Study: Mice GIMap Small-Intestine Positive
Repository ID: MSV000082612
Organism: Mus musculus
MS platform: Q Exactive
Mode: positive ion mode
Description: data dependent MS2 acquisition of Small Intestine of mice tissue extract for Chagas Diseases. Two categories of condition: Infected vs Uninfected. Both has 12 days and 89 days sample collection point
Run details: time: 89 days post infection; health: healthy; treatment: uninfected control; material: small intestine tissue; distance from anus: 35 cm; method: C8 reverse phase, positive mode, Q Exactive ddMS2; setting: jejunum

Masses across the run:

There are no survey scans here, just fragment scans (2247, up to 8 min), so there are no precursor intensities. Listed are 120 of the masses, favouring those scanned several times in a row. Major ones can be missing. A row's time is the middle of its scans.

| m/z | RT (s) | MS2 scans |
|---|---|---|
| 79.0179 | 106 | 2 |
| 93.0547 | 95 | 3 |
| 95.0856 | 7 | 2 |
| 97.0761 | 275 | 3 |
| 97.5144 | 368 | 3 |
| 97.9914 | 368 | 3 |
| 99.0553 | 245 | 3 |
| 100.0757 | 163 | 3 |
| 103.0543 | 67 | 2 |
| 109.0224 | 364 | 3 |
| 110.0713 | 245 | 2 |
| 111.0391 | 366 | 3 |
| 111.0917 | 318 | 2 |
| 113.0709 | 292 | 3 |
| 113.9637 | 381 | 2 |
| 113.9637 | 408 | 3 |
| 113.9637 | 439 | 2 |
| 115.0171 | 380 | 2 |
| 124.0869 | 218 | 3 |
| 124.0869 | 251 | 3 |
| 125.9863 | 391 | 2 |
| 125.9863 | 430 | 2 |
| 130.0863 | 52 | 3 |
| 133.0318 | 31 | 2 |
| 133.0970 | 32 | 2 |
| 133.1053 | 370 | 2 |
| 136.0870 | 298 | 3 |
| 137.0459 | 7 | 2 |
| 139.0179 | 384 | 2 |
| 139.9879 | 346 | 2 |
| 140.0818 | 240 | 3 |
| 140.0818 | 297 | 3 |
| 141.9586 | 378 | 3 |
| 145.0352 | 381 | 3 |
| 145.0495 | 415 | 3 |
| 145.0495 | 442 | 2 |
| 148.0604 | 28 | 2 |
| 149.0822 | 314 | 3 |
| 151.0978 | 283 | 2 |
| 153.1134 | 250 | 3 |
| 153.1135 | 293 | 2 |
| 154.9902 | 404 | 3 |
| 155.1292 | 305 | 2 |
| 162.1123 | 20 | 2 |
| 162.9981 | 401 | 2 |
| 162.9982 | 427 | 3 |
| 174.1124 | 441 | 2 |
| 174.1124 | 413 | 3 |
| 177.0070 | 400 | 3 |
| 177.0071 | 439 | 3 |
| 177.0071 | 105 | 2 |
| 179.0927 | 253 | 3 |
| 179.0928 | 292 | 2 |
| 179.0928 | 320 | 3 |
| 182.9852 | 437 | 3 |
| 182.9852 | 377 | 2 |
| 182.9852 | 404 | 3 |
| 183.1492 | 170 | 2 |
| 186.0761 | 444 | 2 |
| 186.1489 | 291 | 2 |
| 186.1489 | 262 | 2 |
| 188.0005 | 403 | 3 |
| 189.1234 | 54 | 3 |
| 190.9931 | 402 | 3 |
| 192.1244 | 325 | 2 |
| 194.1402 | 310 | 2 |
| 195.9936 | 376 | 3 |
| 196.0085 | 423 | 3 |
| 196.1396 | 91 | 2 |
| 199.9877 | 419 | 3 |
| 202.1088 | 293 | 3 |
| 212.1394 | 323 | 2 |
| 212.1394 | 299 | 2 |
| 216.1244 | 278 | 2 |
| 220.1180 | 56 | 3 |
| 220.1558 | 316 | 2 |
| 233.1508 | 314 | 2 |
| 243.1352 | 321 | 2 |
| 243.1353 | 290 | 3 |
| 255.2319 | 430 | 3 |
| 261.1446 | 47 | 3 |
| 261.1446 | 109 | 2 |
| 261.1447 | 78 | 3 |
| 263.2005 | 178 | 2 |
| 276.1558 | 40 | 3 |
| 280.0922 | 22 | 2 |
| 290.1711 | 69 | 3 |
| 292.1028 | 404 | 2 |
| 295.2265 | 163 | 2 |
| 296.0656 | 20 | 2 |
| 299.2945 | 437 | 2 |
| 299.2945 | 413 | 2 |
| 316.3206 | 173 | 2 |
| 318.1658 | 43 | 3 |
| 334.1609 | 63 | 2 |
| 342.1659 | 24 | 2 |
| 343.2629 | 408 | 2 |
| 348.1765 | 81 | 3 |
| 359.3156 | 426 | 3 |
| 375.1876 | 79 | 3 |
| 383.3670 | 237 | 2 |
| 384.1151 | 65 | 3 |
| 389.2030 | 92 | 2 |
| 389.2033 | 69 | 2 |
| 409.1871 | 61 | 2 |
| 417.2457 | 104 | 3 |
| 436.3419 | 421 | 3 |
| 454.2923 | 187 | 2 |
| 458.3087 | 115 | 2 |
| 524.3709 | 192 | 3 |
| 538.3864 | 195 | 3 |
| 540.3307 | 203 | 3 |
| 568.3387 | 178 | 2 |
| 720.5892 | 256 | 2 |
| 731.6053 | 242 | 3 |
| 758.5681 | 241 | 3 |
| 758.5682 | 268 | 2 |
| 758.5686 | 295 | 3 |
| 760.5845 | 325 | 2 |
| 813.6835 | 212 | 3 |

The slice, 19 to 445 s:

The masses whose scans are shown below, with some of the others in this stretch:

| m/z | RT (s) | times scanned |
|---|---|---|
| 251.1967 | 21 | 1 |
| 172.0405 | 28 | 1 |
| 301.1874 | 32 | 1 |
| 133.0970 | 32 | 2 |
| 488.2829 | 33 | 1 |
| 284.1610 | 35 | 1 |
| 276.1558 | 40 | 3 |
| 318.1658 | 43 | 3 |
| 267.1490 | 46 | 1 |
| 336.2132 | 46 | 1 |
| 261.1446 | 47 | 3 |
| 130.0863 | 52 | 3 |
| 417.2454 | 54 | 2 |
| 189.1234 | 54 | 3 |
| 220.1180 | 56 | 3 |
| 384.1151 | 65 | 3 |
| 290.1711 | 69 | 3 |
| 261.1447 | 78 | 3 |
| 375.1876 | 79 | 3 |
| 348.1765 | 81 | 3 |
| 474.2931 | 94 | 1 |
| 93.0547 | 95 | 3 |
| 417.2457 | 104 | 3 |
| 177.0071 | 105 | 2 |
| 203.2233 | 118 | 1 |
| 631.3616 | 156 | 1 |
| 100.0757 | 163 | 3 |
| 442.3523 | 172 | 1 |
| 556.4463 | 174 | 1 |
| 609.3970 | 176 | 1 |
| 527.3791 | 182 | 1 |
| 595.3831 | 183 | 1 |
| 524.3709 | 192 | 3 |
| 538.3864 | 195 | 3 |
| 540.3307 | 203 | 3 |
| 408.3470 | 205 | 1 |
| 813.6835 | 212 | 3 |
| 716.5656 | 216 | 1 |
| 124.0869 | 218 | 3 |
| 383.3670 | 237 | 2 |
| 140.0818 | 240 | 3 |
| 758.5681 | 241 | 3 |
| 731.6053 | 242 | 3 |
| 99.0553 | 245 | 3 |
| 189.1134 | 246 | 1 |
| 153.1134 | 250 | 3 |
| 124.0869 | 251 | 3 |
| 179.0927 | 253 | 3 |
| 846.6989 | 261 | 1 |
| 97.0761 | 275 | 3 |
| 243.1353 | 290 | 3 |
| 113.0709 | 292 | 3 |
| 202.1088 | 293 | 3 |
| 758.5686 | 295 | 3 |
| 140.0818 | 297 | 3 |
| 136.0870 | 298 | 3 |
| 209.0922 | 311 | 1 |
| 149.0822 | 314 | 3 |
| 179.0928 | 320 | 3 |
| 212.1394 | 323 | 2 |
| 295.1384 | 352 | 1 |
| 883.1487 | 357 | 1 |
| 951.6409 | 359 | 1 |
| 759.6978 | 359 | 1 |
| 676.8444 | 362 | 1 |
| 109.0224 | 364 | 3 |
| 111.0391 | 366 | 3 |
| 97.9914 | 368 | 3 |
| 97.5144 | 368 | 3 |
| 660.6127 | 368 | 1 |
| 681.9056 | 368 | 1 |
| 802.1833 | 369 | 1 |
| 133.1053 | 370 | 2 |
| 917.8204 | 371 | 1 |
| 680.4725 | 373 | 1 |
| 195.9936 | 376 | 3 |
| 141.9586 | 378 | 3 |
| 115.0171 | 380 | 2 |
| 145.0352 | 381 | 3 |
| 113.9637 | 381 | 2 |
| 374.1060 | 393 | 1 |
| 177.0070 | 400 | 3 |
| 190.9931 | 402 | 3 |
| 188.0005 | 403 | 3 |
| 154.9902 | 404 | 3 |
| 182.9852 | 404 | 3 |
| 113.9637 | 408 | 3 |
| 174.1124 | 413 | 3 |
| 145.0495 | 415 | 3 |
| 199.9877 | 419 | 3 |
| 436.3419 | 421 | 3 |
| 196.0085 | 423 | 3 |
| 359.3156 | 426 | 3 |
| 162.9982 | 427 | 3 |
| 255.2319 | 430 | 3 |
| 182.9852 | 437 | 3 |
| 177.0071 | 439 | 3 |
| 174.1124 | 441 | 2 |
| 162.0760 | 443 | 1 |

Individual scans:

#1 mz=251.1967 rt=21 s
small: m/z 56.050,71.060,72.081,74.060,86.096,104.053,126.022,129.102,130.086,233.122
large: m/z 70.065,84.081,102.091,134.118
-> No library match. Tentative formulas, best first: C11H27N2O4+, score 0.34. By mass alone: 134.118 C6H16NO2+, 102.091 C5H12NO+, 74.060 C3H8NO+, 72.081 C4H10N+.

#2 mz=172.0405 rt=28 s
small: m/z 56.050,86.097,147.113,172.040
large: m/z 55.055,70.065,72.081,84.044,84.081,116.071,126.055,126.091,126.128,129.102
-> Tentatively Methionine, CSCCC(N)C(=O)O (C5H11NO2S, [M+Na]+). Confidence 0.67.
Possible structures for C5H11NO2S [M+Na]+ (probability): Methionine, CSCCC(N)C(=O)O: 67% | not listed: 33%
Annotated peaks: 172.040 = precursor | 116.071 = C5H10NO2+ (HNaS lost) | 84.081 = C5H10N+ (HNaO2S lost) | 84.044 = C4H6NO+ | 72.081 = C4H10N+ (CHNaO2S lost) | 70.065 = C4H8N+ | 56.050 = C3H6N+ | 55.055 = C4H7+

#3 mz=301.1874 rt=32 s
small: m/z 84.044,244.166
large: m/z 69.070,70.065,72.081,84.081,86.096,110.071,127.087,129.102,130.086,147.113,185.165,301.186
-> Tentative composition C13H25N4O4+. Another ion of the same compound would help confirm this. Confidence 0.80.
Annotated peaks: 301.186 = precursor | 244.166 = C11H22N3O3+ (C2H3NO lost) | 185.165 = C10H21N2O+ | 147.113 = C6H15N2O2+ | 130.086 = C6H12NO2+ | 129.102 = C6H13N2O+ | 127.087 = C6H11N2O+ | 110.071 = C5H8N3+ | 86.096 = C5H12N+ | 84.081 = C5H10N+ | 84.044 = C4H6NO+ | 72.081 = C4H10N+ | 70.065 = C4H8N+ | 69.070 = C5H9+

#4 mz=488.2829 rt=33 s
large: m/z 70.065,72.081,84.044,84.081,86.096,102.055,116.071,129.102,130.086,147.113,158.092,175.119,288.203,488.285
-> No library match. No formula scored well. By mass alone: 158.092 C6H12N3O2+, 147.113 C6H15N2O2+, 130.086 C6H12NO2+, 129.102 C6H13N2O+, 116.071 C5H10NO2+, 102.055 C4H8NO2+, 86.096 C5H12N+, 84.081 C5H10N+, 84.044 C4H6NO+, 72.081 C4H10N+, 70.065 C4H8N+.

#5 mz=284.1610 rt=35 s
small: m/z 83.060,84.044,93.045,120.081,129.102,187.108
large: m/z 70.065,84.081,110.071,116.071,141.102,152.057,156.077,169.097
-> Tentatively Pro-Ala-Pro, CC(NC(=O)C1CCCN1)C(=O)N1CCCC1C(=O)O or a related isomer (C13H21N3O4, [M+H]+). Confidence 0.64. Class: Polypeptides.
Annotated peaks: 187.108 = C8H15N2O3+ (C5H7NO lost) | 169.097 = C8H13N2O2+ | 156.077 = C6H10N3O2+ | 141.102 = C7H13N2O+ | 129.102 = C6H13N2O+ | 120.081 = C8H10N+ | 116.071 = C5H10NO2+ | 110.071 = C5H8N3+ | 93.045 = C5H5N2+ | 84.081 = C5H10N+ | 84.044 = C4H6NO+ | 83.060 = C4H7N2+ | 70.065 = C4H8N+

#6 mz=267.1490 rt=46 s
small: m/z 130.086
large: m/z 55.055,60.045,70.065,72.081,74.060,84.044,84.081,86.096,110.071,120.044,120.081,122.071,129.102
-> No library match. Tentative formulas, best first: C17H19N2O+, score 0.61; C9H23N4O3S+, score 0.11. The first would be C17H18N2O as [M+H]+. If C17H19N2O+: assigned product ions: 129.102 C6H13N2O+, 120.081 C8H10N+, 120.044 C7H6NO+, 86.096 C5H12N+, 84.081 C5H10N+, 84.044 C4H6NO+, 74.060 C3H8NO+, 72.081 C4H10N+, 70.065 C4H8N+, 60.045 C2H6NO+, 55.055 C4H7+.

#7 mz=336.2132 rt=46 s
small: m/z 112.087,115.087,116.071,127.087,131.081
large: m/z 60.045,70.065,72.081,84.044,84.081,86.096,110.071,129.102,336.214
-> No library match. Tentative formulas, best first: C14H30N3O6+, score 0.37. By mass alone: 131.081 C5H11N2O2+, 129.102 C6H13N2O+, 127.087 C6H11N2O+, 116.071 C5H10NO2+, 115.087 C5H11N2O+, 112.087 C5H10N3+, 110.071 C5H8N3+, 86.096 C5H12N+, 84.081 C5H10N+, 84.044 C4H6NO+, 72.081 C4H10N+, 70.065 C4H8N+, 60.045 C2H6NO+.

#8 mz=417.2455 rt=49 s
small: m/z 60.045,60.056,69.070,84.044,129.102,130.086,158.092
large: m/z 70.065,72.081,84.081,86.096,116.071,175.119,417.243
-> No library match. Tentative formulas, best first: C17H33N6O6+, score 0.26. By mass alone: 158.092 C6H12N3O2+, 130.086 C6H12NO2+, 129.102 C6H13N2O+, 116.071 C5H10NO2+, 86.096 C5H12N+, 84.081 C5H10N+, 84.044 C4H6NO+, 72.081 C4H10N+, 70.065 C4H8N+, 69.070 C5H9+, 60.045 C2H6NO+.

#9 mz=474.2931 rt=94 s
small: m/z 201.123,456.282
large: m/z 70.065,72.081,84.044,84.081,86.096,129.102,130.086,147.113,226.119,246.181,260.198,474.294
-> Ion C21H40N5O7+, likely [M+H]+ of C21H39N5O7; structure open. Confidence 0.88.
Possible structures for C21H39N5O7 [M+H]+ (probability): CC(C)CC(N)C(=O)NC(CC(=O)O)C(=O)NC(CCCCN)C(=O)NC(C(=O)O)C(C)C (in silico): 5% | CC(C)CC(N)C(=O)NC(CC(=O)O)C(=O)NC(C(=O)NC(CCCCN)C(=O)O)C(C)C (in silico): 5% | not listed: 90%
Annotated peaks: 474.294 = precursor | 456.282 = C21H38N5O6+ (H2O lost) | 260.198 = C12H26N3O3+ | 246.181 = C11H24N3O3+ | 226.119 = C10H16N3O3+ | 201.123 = C9H17N2O3+ | 147.113 = C6H15N2O2+ | 130.086 = C6H12NO2+ | 129.102 = C6H13N2O+ | 86.096 = C5H12N+ | 84.081 = C5H10N+ | 84.044 = C4H6NO+ | 72.081 = C4H10N+ | 70.065 = C4H8N+

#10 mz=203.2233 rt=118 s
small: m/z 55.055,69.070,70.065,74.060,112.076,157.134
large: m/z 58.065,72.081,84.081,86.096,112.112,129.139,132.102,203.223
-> The ion is C10H27N4+. Confidence 1.00. Class: Organonitrogen compounds.
Annotated peaks: 203.223 = precursor | 129.139 = C7H17N2+ (C3H10N2 lost) | 86.096 = C5H12N+ | 84.081 = C5H10N+ | 72.081 = C4H10N+ | 70.065 = C4H8N+ | 69.070 = C5H9+ | 58.065 = C3H8N+

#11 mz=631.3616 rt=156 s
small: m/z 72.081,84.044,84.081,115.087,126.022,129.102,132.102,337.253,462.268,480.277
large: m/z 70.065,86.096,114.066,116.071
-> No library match. No formula scored well. By mass alone: 116.071 C5H10NO2+, 114.066 C4H8N3O+, 86.096 C5H12N+, 70.065 C4H8N+.

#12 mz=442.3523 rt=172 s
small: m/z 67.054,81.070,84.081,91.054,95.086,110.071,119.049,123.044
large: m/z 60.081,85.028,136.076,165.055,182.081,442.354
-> Probably CAR 18:1;O, C25H47NO5, as [M+H]+. Confidence 0.87.
Annotated peaks: 442.354 = precursor | 182.081 = C9H12NO3+ | 165.055 = C9H9O3+ | 136.076 = C8H10NO+ | 123.044 = C7H7O2+ | 119.049 = C8H7O+ | 95.086 = C7H11+ | 91.054 = C7H7+ | 85.028 = C4H5O2+ | 84.081 = C5H10N+ | 81.070 = C6H9+ | 67.054 = C5H7+ | 60.081 = C3H10N+

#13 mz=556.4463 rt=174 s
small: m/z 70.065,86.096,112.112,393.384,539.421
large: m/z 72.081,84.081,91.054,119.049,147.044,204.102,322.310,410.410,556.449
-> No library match. No formula scored well. By mass alone: 112.112 C7H14N+, 91.054 C7H7+, 86.096 C5H12N+, 84.081 C5H10N+, 72.081 C4H10N+, 70.065 C4H8N+.

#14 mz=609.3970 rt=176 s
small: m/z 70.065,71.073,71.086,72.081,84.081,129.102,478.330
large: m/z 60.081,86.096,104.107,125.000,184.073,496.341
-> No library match. No formula scored well. By mass alone: 104.107 C5H14NO+, 86.096 C5H12N+, 72.081 C4H10N+, 70.065 C4H8N+, 60.081 C3H10N+.

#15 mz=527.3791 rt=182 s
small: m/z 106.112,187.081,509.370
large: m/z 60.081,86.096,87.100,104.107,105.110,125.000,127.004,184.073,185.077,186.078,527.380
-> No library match. No formula scored well. By mass alone: 104.107 C5H14NO+, 86.096 C5H12N+, 60.081 C3H10N+.

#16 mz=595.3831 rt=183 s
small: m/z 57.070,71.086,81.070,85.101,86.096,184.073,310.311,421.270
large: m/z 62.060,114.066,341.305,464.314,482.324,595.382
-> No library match. No formula scored well. By mass alone: 114.066 C4H8N3O+, 71.086 C5H11+, 62.060 C2H8NO+, 57.070 C4H9+.

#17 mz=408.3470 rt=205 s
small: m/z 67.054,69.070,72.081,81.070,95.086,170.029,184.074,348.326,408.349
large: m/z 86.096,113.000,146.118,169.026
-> Ion C25H46NO3+, likely [M+H]+ of C25H45NO3; structure open. Confidence 0.90. Class: Carboxylic acids and derivatives.
Annotated peaks: 408.349 = precursor | 348.326 = C23H42NO+ (C2H4O2 lost) | 146.118 = C7H16NO2+ | 95.086 = C7H11+ | 86.096 = C5H12N+ | 81.070 = C6H9+ | 69.070 = C5H9+ | 67.054 = C5H7+

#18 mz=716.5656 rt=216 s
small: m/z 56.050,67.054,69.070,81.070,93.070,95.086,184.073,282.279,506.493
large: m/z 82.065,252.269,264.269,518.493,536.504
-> Probably HexCer 34:1;O3, C40H77NO9, as [M+H]+. Confidence 0.71.
Annotated peaks: 536.504 = C34H66NO3+ | 518.493 = C34H64NO2+ | 506.493 = C33H64NO2+ | 282.279 = C18H36NO+ | 264.269 = C18H34N+ | 252.269 = C17H34N+ | 95.086 = C7H11+ | 93.070 = C7H9+ | 82.065 = C5H8N+ | 81.070 = C6H9+ | 69.070 = C5H9+ | 67.054 = C5H7+ | 56.050 = C3H6N+

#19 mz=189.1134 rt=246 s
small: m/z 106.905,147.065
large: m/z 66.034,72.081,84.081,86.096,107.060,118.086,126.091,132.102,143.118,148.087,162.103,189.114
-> Tentative composition C10H13N4+. Confidence 0.65.
Annotated peaks: 189.114 = precursor | 162.103 = C9H12N3+ (HCN lost) | 148.087 = C8H10N3+ (C2H3N lost) | 107.060 = C6H7N2+ (C4H6N2 lost) | 84.081 = C5H10N+ | 72.081 = C4H10N+ | 66.034 = C4H4N+

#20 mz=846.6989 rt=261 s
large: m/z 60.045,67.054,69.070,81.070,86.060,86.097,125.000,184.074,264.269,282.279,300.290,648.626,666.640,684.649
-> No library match. No formula scored well. Neutral losses: C6H10O5 to 684.649. By mass alone: 86.097 C5H12N+, 86.060 C4H8NO+, 81.070 C6H9+, 69.070 C5H9+, 67.054 C5H7+, 60.045 C2H6NO+.

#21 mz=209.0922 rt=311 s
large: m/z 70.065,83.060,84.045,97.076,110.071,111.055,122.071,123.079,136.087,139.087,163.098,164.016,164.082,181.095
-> Tentative composition C10H13N2O3+. Another ion of the same compound would help confirm this.

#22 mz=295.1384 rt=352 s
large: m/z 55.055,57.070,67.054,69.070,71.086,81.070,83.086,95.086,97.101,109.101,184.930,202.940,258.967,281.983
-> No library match. No formula scored well. By mass alone: 97.101 C7H13+, 95.086 C7H11+, 83.086 C6H11+, 81.070 C6H9+, 71.086 C5H11+, 69.070 C5H9+, 67.054 C5H7+, 57.070 C4H9+, 55.055 C4H7+.

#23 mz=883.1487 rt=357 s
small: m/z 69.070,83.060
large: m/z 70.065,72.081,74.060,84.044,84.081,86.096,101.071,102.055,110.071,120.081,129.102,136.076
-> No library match. No formula scored well. By mass alone: 136.076 C8H10NO+, 129.102 C6H13N2O+, 120.081 C8H10N+, 110.071 C5H8N3+, 102.055 C4H8NO2+, 101.071 C4H9N2O+, 86.096 C5H12N+, 84.081 C5H10N+, 84.044 C4H6NO+, 83.060 C4H7N2+, 74.060 C3H8NO+, 72.081 C4H10N+, 70.065 C4H8N+, 69.070 C5H9+.

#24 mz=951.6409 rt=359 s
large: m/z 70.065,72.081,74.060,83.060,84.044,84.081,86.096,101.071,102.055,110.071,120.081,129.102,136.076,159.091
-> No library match. No formula scored well. By mass alone: 159.091 C10H11N2+, 136.076 C8H10NO+, 129.102 C6H13N2O+, 120.081 C8H10N+, 110.071 C5H8N3+, 102.055 C4H8NO2+, 101.071 C4H9N2O+, 86.096 C5H12N+, 84.081 C5H10N+, 84.044 C4H6NO+, 83.060 C4H7N2+, 74.060 C3H8NO+, 72.081 C4H10N+, 70.065 C4H8N+.

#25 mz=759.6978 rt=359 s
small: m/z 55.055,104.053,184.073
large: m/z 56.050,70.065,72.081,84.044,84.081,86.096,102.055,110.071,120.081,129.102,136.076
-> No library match. Tentative formulas, best first: C48H91N2O4+, score 0.40. By mass alone: 136.076 C8H10NO+, 129.102 C6H13N2O+, 120.081 C8H10N+, 110.071 C5H8N3+, 102.055 C4H8NO2+, 86.096 C5H12N+, 84.081 C5H10N+, 84.044 C4H6NO+, 72.081 C4H10N+, 70.065 C4H8N+, 56.050 C3H6N+, 55.055 C4H7+.

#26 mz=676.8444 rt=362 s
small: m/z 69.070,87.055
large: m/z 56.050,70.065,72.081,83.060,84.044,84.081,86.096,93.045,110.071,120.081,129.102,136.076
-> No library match. No formula scored well. By mass alone: 136.076 C8H10NO+, 129.102 C6H13N2O+, 120.081 C8H10N+, 110.071 C5H8N3+, 93.045 C5H5N2+, 87.055 C3H7N2O+, 86.096 C5H12N+, 84.081 C5H10N+, 84.044 C4H6NO+, 83.060 C4H7N2+, 72.081 C4H10N+, 70.065 C4H8N+, 69.070 C5H9+, 56.050 C3H6N+.

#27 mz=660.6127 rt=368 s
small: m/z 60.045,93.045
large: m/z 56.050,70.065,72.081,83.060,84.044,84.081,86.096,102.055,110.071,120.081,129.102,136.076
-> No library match. No formula scored well. By mass alone: 136.076 C8H10NO+, 129.102 C6H13N2O+, 120.081 C8H10N+, 110.071 C5H8N3+, 102.055 C4H8NO2+, 93.045 C5H5N2+, 86.096 C5H12N+, 84.081 C5H10N+, 84.044 C4H6NO+, 83.060 C4H7N2+, 72.081 C4H10N+, 70.065 C4H8N+, 60.045 C2H6NO+, 56.050 C3H6N+.

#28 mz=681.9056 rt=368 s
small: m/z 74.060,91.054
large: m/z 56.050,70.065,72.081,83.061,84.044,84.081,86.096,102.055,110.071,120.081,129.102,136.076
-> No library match. No formula scored well. By mass alone: 136.076 C8H10NO+, 129.102 C6H13N2O+, 120.081 C8H10N+, 110.071 C5H8N3+, 102.055 C4H8NO2+, 91.054 C7H7+, 86.096 C5H12N+, 84.081 C5H10N+, 84.044 C4H6NO+, 83.061 C4H7N2+, 74.060 C3H8NO+, 72.081 C4H10N+, 70.065 C4H8N+, 56.050 C3H6N+.

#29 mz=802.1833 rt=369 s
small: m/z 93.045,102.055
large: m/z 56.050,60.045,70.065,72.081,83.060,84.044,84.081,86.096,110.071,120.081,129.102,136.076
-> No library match. No formula scored well. By mass alone: 136.076 C8H10NO+, 129.102 C6H13N2O+, 120.081 C8H10N+, 110.071 C5H8N3+, 102.055 C4H8NO2+, 93.045 C5H5N2+, 86.096 C5H12N+, 84.081 C5H10N+, 84.044 C4H6NO+, 83.060 C4H7N2+, 72.081 C4H10N+, 70.065 C4H8N+, 60.045 C2H6NO+, 56.050 C3H6N+.

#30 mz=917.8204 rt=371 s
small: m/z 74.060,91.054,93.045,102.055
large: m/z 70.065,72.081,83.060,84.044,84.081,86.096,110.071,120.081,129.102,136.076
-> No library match. No formula scored well. By mass alone: 136.076 C8H10NO+, 129.102 C6H13N2O+, 120.081 C8H10N+, 110.071 C5H8N3+, 102.055 C4H8NO2+, 93.045 C5H5N2+, 91.054 C7H7+, 86.096 C5H12N+, 84.081 C5H10N+, 84.044 C4H6NO+, 83.060 C4H7N2+, 74.060 C3H8NO+, 72.081 C4H10N+, 70.065 C4H8N+.

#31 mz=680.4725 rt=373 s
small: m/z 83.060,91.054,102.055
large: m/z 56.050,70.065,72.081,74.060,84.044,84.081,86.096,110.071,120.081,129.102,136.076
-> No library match. No formula scored well. By mass alone: 136.076 C8H10NO+, 129.102 C6H13N2O+, 120.081 C8H10N+, 110.071 C5H8N3+, 102.055 C4H8NO2+, 86.096 C5H12N+, 84.081 C5H10N+, 84.044 C4H6NO+, 83.060 C4H7N2+, 74.060 C3H8NO+, 72.081 C4H10N+, 70.065 C4H8N+, 56.050 C3H6N+.

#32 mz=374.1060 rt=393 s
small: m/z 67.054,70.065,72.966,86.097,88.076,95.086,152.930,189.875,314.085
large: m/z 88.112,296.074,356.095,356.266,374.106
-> Ion C13H21NNaO10+, likely [M+Na]+ of C13H21NO10; structure open. Confidence 0.80.
Possible structures for C13H21NO10 [M+Na]+ (probability): N-Acetyl-9-O-acetylneuraminic acid, CC(=O)NC1C(O)CC(O)(C(=O)O)OC1C(O)C(O)COC(C)=O: 25% | CC(=O)NC1C(OC(C)=O)CC(O)(C(=O)O)OC1C(O)C(O)CO: 20% | 7-O-Acetyl-N-acetylneuraminic acid, CC(=O)NC1C(O)CC(O)(C(=O)O)OC1C(OC(C)=O)C(O)CO: 12% | CC(=O)NC1C(O)CC(O)(C(=O)O)OC1C(O)C(CO)OC(C)=O: 6% | not listed: 37%
Annotated peaks: 374.106 = precursor | 356.095 = C13H19NNaO9+ (H2O lost) | 314.085 = C11H17NNaO8+ (C2H4O2 lost) | 296.074 = C11H15NNaO7+ (C2H6O3 lost) | 95.086 = C7H11+ | 88.112 = C5H14N+ | 88.076 = C4H10NO+ | 86.097 = C5H12N+ | 70.065 = C4H8N+ | 67.054 = C5H7+

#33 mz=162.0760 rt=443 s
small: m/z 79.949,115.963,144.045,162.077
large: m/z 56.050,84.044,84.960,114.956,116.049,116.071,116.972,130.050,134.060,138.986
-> Tentatively Glutamic acid gamma methyl ester, COC(=O)CCC(N)C(=O)O (C6H11NO4, [M+H]+). Confidence 0.67. Class: Carboxylic acids and derivatives.
Possible structures for C6H11NO4 [M+H]+ (probability): Glutamic acid gamma methyl ester, COC(=O)CCC(N)C(=O)O: 67% | not listed: 33%
Annotated peaks: 162.077 = precursor | 130.050 = C5H8NO3+ (CH4O lost) | 116.071 = C5H10NO2+ (CH2O2 lost) | 84.044 = C4H6NO+ (C2H6O3 lost) | 56.050 = C3H6N+

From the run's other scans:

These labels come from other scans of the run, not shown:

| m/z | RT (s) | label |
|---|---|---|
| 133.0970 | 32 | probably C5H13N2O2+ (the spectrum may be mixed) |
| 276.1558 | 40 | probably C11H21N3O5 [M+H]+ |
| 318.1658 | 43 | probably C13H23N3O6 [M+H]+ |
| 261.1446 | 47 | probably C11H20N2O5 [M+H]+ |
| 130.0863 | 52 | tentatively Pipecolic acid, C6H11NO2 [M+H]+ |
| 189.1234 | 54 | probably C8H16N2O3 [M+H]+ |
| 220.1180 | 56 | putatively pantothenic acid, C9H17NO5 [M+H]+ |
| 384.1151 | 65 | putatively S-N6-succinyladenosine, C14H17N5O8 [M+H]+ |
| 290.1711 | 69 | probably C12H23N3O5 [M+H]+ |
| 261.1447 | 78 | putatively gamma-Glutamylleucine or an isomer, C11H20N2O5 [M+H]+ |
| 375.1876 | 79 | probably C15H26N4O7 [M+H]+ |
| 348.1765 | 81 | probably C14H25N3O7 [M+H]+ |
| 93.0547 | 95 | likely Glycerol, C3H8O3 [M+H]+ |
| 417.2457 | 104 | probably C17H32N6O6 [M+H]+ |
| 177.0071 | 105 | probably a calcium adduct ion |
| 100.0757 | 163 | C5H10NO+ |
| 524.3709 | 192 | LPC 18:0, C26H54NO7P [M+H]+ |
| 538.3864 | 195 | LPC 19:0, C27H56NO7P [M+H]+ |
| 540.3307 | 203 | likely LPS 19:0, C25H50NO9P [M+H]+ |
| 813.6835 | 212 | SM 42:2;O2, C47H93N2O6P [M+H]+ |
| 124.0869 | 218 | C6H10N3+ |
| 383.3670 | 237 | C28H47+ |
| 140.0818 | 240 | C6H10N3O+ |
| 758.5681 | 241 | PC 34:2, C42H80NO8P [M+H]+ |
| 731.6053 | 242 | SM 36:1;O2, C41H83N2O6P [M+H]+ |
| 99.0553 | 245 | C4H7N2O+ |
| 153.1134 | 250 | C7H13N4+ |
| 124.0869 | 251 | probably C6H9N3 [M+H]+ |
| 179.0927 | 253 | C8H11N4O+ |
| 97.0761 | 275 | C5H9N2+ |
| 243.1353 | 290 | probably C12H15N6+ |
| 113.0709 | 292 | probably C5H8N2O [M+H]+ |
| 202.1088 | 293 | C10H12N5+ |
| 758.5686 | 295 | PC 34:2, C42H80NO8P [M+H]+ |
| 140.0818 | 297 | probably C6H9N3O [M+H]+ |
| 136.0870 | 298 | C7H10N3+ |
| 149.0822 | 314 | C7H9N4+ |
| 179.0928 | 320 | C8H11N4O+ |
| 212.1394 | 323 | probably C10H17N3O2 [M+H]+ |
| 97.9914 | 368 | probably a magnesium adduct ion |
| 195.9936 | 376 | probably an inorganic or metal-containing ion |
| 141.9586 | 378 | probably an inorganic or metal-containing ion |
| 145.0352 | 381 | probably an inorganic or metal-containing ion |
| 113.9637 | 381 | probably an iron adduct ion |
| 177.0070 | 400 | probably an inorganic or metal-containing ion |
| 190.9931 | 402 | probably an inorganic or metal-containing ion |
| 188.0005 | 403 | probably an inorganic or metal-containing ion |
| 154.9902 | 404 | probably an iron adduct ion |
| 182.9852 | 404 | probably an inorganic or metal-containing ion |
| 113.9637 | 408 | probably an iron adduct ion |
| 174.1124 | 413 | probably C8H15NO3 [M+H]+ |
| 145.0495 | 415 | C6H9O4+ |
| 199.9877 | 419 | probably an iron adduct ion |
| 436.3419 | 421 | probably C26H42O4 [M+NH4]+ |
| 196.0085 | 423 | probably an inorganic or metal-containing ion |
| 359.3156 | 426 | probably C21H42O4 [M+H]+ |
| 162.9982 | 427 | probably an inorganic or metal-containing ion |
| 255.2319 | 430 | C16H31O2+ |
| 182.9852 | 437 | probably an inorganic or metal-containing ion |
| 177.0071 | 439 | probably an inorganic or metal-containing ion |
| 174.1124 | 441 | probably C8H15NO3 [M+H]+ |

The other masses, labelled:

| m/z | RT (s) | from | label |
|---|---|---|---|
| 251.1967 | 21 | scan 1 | not assigned |
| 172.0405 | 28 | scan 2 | tentatively Methionine, C5H11NO2S [M+Na]+ |
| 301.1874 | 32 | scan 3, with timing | probably [M+NH4]+ of the molecule that gives 284.1610 (tentatively Pro-Ala-Pro or an isomer) |
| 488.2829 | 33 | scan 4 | not assigned |
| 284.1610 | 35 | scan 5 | tentatively Pro-Ala-Pro or an isomer, C13H21N3O4 [M+H]+ |
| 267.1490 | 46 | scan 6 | not assigned |
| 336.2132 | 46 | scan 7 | not assigned |
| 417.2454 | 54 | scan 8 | not assigned |
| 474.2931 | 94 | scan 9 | probably C21H39N5O7 [M+H]+ |
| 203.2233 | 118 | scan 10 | C10H27N4+ |
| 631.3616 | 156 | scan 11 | not assigned |
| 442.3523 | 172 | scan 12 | likely CAR 18:1;O, C25H47NO5 [M+H]+ |
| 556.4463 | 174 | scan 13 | not assigned |
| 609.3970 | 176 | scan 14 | not assigned |
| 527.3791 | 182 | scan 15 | not assigned |
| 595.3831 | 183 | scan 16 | not assigned |
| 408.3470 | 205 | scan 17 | probably C25H45NO3 [M+H]+ |
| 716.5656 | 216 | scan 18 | likely HexCer 34:1;O3, C40H77NO9 [M+H]+ |
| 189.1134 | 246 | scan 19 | tentatively C10H13N4+ |
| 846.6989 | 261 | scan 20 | not assigned |
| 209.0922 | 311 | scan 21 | tentatively C10H13N2O3+ |
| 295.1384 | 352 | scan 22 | not assigned |
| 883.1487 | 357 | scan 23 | not assigned |
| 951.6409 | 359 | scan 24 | not assigned |
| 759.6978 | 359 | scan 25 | not assigned |
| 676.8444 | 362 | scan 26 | not assigned |
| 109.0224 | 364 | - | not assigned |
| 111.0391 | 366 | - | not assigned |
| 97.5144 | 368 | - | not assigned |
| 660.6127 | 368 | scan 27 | not assigned |
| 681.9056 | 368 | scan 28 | not assigned |
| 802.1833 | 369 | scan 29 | not assigned |
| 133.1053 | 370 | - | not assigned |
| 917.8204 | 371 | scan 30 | not assigned |
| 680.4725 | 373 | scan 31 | not assigned |
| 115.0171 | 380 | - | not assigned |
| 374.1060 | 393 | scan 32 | probably C13H21NO10 [M+Na]+ |
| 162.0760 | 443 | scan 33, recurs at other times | tentatively Glutamic acid gamma methyl ester, C6H11NO4 [M+H]+ (perhaps background, or a peak's tail) |

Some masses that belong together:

- At 35 s, 2 masses probably come from one molecule, tentatively Pro-Ala-Pro or an isomer (C13H21N3O4): 284.1610 [M+H]+ and 301.1874 [M+NH4]+.